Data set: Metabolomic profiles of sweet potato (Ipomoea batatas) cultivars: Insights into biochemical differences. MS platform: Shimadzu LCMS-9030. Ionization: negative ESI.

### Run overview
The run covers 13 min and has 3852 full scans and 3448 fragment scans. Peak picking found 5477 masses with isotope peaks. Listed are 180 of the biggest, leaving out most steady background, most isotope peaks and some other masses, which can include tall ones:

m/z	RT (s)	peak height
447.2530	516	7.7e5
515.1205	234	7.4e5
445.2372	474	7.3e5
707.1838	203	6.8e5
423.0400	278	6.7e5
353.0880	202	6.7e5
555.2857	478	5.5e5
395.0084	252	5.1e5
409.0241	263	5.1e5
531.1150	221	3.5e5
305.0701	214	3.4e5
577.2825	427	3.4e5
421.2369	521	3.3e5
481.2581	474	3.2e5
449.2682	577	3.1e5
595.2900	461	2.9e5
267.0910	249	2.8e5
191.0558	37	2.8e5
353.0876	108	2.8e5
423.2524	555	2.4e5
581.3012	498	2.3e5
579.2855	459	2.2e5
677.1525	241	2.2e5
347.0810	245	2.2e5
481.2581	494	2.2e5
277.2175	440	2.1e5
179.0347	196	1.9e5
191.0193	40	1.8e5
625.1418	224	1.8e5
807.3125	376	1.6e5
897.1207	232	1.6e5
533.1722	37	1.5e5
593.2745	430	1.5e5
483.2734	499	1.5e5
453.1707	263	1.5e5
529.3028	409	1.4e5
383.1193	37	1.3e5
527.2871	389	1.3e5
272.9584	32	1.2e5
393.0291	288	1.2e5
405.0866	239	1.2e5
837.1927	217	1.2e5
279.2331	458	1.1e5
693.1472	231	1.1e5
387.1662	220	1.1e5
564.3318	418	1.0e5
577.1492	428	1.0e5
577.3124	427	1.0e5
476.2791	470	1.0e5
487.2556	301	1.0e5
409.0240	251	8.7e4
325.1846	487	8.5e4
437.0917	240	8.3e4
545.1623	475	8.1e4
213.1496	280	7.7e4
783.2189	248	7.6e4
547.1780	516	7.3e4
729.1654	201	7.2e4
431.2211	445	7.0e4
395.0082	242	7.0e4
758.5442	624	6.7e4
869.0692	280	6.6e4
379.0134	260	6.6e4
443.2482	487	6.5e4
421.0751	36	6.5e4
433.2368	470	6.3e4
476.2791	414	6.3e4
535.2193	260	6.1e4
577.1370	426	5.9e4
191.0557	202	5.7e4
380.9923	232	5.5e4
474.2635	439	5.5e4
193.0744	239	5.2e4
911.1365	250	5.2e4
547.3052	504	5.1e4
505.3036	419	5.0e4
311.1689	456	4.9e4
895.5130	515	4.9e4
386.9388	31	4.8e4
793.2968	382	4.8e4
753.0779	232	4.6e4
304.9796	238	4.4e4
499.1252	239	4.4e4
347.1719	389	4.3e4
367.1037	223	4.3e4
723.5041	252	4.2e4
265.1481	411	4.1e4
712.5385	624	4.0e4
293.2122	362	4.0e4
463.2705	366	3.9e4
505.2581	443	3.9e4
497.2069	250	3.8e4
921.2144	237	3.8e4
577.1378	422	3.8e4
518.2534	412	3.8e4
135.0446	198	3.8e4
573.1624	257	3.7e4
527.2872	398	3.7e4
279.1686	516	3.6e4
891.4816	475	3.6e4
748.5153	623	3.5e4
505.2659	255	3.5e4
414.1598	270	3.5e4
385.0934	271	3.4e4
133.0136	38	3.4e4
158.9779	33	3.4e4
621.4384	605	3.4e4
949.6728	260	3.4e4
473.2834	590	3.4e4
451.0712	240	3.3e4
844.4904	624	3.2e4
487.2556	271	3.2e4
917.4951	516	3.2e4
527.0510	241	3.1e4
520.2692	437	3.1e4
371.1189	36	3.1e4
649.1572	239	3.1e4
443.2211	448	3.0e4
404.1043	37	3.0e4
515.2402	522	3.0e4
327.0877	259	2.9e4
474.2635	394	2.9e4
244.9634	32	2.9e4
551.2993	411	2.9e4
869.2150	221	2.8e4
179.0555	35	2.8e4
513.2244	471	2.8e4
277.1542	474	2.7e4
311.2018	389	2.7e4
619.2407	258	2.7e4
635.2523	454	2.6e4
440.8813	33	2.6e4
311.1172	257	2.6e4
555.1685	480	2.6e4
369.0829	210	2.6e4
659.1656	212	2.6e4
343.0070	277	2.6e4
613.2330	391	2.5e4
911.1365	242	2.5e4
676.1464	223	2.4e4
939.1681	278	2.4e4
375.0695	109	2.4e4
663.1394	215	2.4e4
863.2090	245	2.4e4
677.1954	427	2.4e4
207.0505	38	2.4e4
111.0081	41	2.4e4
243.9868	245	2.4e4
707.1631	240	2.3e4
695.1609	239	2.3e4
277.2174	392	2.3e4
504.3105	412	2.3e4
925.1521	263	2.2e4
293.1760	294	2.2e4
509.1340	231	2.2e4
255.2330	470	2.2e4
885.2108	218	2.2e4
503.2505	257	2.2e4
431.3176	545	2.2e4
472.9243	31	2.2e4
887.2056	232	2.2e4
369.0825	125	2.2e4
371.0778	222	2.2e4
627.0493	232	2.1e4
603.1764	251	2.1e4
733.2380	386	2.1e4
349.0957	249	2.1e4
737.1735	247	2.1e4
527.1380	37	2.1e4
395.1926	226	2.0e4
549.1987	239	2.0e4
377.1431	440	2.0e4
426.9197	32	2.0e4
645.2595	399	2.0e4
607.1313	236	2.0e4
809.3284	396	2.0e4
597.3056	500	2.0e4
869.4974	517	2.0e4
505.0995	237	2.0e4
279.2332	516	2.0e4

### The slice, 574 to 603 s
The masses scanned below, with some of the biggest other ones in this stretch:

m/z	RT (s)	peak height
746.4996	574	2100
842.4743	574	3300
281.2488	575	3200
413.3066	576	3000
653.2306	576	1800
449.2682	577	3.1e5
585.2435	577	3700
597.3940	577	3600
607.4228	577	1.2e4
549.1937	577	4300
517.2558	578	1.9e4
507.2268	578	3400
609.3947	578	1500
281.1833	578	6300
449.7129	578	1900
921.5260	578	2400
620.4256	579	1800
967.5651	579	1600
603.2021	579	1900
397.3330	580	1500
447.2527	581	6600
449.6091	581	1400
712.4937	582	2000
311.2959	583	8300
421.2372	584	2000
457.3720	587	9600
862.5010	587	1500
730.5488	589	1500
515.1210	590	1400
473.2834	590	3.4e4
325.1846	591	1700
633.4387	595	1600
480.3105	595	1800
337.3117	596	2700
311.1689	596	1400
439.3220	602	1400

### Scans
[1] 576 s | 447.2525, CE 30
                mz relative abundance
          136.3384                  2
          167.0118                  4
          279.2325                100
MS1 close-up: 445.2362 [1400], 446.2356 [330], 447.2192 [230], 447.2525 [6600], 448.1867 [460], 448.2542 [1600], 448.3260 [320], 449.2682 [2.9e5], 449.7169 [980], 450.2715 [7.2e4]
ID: [M-H]- of C22H41O7P; a weak lead is CCCCCC=CCC=CCCCCCCCC(=O)OCC(O)COP(=O)(O)OC or something close to it. Confidence 0.56.

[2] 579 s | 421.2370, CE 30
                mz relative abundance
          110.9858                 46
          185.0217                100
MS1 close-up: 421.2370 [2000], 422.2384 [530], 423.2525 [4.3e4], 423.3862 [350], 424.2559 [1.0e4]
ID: Peaks explained: 185.0217 C4H10O6P-, 110.9858 CH4O4P-. Ion C20H38O7P-, likely [M-H]- of C20H39O7P; structure open. Confidence 0.83.
Chance of each structure for C20H39O7P [M-H]-: CCCCCCC=CCCCCCCCC(=O)OCC(O)COP(=O)(O)OC (in silico) (0.14); something else (0.86)

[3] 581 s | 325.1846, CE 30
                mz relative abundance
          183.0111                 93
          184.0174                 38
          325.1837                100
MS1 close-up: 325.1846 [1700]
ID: Ion C18H29O3S-, likely [M-H]- of C18H30O3S; structure open. Confidence 1.00. Class: Benzene and substituted derivatives.
Chance of each structure for C18H30O3S [M-H]-: 4-dodecan-2-ylbenzenesulfonic acid, CCCCCCCCCCC(C)c1ccc(S(=O)(=O)O)cc1 (0.18); 4-dodecan-3-ylbenzenesulfonic acid, CCCCCCCCCC(CC)c1ccc(S(=O)(=O)O)cc1 (0.12); 4-dodecan-4-ylbenzenesulfonic acid, CCCCCCCCC(CCC)c1ccc(S(=O)(=O)O)cc1 (0.05); 4-dodecan-5-ylbenzenesulfonic acid, CCCCCCCC(CCCC)c1ccc(S(=O)(=O)O)cc1 (0.03); something else (0.62)

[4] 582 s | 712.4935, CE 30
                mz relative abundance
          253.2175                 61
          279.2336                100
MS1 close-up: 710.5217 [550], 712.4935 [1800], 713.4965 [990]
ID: Assigned ions: 279.2336 C18H31O2-, 253.2175 C16H29O2-. Ion C39H71NO8P-, likely [M-H]- of C39H72NO8P; structure open. Confidence 1.00. Class: Glycerophospholipids.

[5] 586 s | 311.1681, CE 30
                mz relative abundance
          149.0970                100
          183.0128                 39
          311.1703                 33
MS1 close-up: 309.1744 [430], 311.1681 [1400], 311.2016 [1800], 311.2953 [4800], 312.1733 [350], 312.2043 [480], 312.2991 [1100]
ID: Assigned product ions: 183.0128 C8H7O3S-, 149.0970 C10H13O-. Best ion formula, uncertain: C17H27O3S-. Confidence 0.64. The spectrum may be mixed.

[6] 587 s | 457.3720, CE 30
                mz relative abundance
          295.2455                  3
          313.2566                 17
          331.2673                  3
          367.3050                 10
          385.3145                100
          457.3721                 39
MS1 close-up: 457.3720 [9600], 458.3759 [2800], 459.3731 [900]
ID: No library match. Candidate ion formulas, none certain: C27H53O3S- 0.59. Top candidate: [M-H]- of C27H54O3S. Assuming C27H53O3S-: fragments: 385.3145 C23H45O2S-, 313.2566 C19H37OS-.

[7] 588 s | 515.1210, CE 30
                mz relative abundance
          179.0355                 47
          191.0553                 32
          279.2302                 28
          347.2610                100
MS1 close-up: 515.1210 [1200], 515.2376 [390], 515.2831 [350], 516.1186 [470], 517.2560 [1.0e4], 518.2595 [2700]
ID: Fragments: 191.0553 C7H11O6-, 179.0355 C9H7O4-. Composition C25H23O12-; not identified further. Some main peaks are unassigned, so the spectrum may be mixed.

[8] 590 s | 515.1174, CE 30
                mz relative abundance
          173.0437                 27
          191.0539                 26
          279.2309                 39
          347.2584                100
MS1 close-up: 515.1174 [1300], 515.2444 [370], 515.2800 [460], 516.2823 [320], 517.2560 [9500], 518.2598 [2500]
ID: Composition C25H23O12-; not identified further. A better scan would help confirm this. Some main peaks are unassigned, so the spectrum may be mixed.

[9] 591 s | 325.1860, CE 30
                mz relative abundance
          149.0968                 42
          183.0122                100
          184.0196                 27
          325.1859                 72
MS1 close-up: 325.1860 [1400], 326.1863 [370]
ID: Peaks explained: 183.0122 C8H7O3S-, 149.0968 C10H13O-. [M-H]- of C18H30O3S; a weak lead is Dodecylbenzenesulfonic acid, CCCCCCCCCCCCc1ccc(S(=O)(=O)O)cc1 or something close to it. Confidence 0.57.
Chance of each structure for C18H30O3S [M-H]-: Dodecylbenzenesulfonic acid, CCCCCCCCCCCCc1ccc(S(=O)(=O)O)cc1 (0.41); something else (0.59)

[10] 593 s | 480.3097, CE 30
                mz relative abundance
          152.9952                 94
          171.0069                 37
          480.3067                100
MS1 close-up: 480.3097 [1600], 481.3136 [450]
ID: Fragments: 171.0069 C3H8O6P-, 152.9952 C3H6O5P-. [M-H]- of C23H48NO7P; a weak lead is GP-NAE 18:0, CCCCCCCCCCCCCCCCCC(=O)NCCOP(=O)(O)OCC(O)CO or something close to it. Confidence 0.51.
Chance of each structure for C23H48NO7P [M-H]-: GP-NAE 18:0, CCCCCCCCCCCCCCCCCC(=O)NCCOP(=O)(O)OCC(O)CO (0.30); CCCCCCCCCCCCCCCCCC(=O)C(CN)OP(=O)(O)OCC(O)CO (0.05); something else (0.65)

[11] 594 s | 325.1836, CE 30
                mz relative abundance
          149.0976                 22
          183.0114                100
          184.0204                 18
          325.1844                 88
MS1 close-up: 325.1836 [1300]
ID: Fragment formulas: 183.0114 C8H7O3S-, 149.0976 C10H13O-. [M-H]- of C18H30O3S; a weak lead is Dodecylbenzenesulfonic acid, CCCCCCCCCCCCc1ccc(S(=O)(=O)O)cc1 or something close to it. Confidence 0.61.
Chance of each structure for C18H30O3S [M-H]-: Dodecylbenzenesulfonic acid, CCCCCCCCCCCCc1ccc(S(=O)(=O)O)cc1 (0.47); 4-dodecan-3-ylbenzenesulfonic acid, CCCCCCCCCC(CC)c1ccc(S(=O)(=O)O)cc1 (0.11); 2-dodecylbenzenesulfonic acid, CCCCCCCCCCCCc1ccccc1S(=O)(=O)O (0.06); 4-(4,6,8-trimethylnonan-2-yl)benzenesulfonic acid, CC(C)CC(C)CC(C)CC(C)c1ccc(S(=O)(=O)O)cc1 (0.05); something else (0.31)

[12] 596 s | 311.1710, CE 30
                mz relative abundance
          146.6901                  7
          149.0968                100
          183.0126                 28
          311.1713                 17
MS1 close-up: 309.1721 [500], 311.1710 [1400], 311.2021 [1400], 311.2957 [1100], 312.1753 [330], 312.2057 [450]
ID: Fragment formulas: 183.0126 C8H7O3S-, 149.0968 C10H13O-. Best ion formula, uncertain: C17H27O3S-. Confidence 0.64. The spectrum may be mixed.

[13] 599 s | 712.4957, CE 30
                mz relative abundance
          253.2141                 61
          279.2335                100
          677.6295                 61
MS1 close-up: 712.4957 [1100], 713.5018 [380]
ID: Best ion formula, uncertain: C40H72O8P-. The selected precursor is its M+1 isotope peak.

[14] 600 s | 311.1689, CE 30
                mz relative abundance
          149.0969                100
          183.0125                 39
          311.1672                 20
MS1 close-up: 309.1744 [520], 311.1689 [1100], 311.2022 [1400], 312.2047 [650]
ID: Fragment formulas: 183.0125 C8H7O3S-, 149.0969 C10H13O-. Best ion formula, uncertain: C17H27O3S-. Confidence 0.64. Class: Benzene and substituted derivatives. The spectrum may be mixed.

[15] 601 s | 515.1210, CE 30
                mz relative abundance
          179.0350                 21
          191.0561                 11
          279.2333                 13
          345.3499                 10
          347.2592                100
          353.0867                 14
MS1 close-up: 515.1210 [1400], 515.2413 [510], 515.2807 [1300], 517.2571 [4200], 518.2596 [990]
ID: Assigned product ions: 353.0867 C16H17O9-, 191.0561 C7H11O6-, 179.0350 C9H7O4-. Composition C25H23O12-; not identified further. Some main peaks are unassigned, so the spectrum may be mixed. The spectrum may be mixed.

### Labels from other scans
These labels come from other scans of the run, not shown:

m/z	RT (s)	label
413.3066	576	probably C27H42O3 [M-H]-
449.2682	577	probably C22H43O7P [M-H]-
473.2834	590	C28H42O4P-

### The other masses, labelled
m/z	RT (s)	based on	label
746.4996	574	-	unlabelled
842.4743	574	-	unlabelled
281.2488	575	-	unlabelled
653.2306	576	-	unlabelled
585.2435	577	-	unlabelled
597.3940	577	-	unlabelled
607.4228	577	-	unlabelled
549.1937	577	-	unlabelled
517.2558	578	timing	probably [M-H+HCOONa]- of the molecule that gives 449.2682 (C22H43O7P)
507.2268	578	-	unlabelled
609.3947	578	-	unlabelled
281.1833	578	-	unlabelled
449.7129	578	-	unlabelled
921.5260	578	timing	probably [2M+Na-2H]- of the molecule that gives 449.2682 (C22H43O7P)
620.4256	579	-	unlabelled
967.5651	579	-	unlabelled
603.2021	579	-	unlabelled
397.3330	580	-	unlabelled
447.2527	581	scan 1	tentatively CCCCCC=CCC=CCCCCCCCC(=O)OCC(O)COP(=O)(O)OC or an isomer, C22H41O7P [M-H]-
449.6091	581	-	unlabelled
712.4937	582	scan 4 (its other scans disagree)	probably C39H72NO8P [M-H]-
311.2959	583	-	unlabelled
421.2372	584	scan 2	probably C20H39O7P [M-H]-
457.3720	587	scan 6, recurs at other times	unlabelled (perhaps background, or a peak's tail)
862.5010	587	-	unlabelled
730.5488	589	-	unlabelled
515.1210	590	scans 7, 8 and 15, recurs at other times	probably C25H23O12- (the spectrum may be mixed) (perhaps background, or a peak's tail)
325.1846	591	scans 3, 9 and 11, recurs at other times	tentatively Dodecylbenzenesulfonic acid or an isomer, C18H30O3S [M-H]-, usually a lab contaminant (perhaps background, or a peak's tail)
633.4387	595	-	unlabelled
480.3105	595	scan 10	tentatively GP-NAE 18:0 or an isomer, C23H48NO7P [M-H]-
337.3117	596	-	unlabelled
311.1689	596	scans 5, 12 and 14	tentatively C17H27O3S- (the spectrum may be mixed)
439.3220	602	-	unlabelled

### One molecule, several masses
- At 577 s, 3 masses probably come from one molecule, C22H43O7P: 449.2682 [M-H]-, 517.2558 [M-H+HCOONa]- and 921.5260 [2M+Na-2H]-.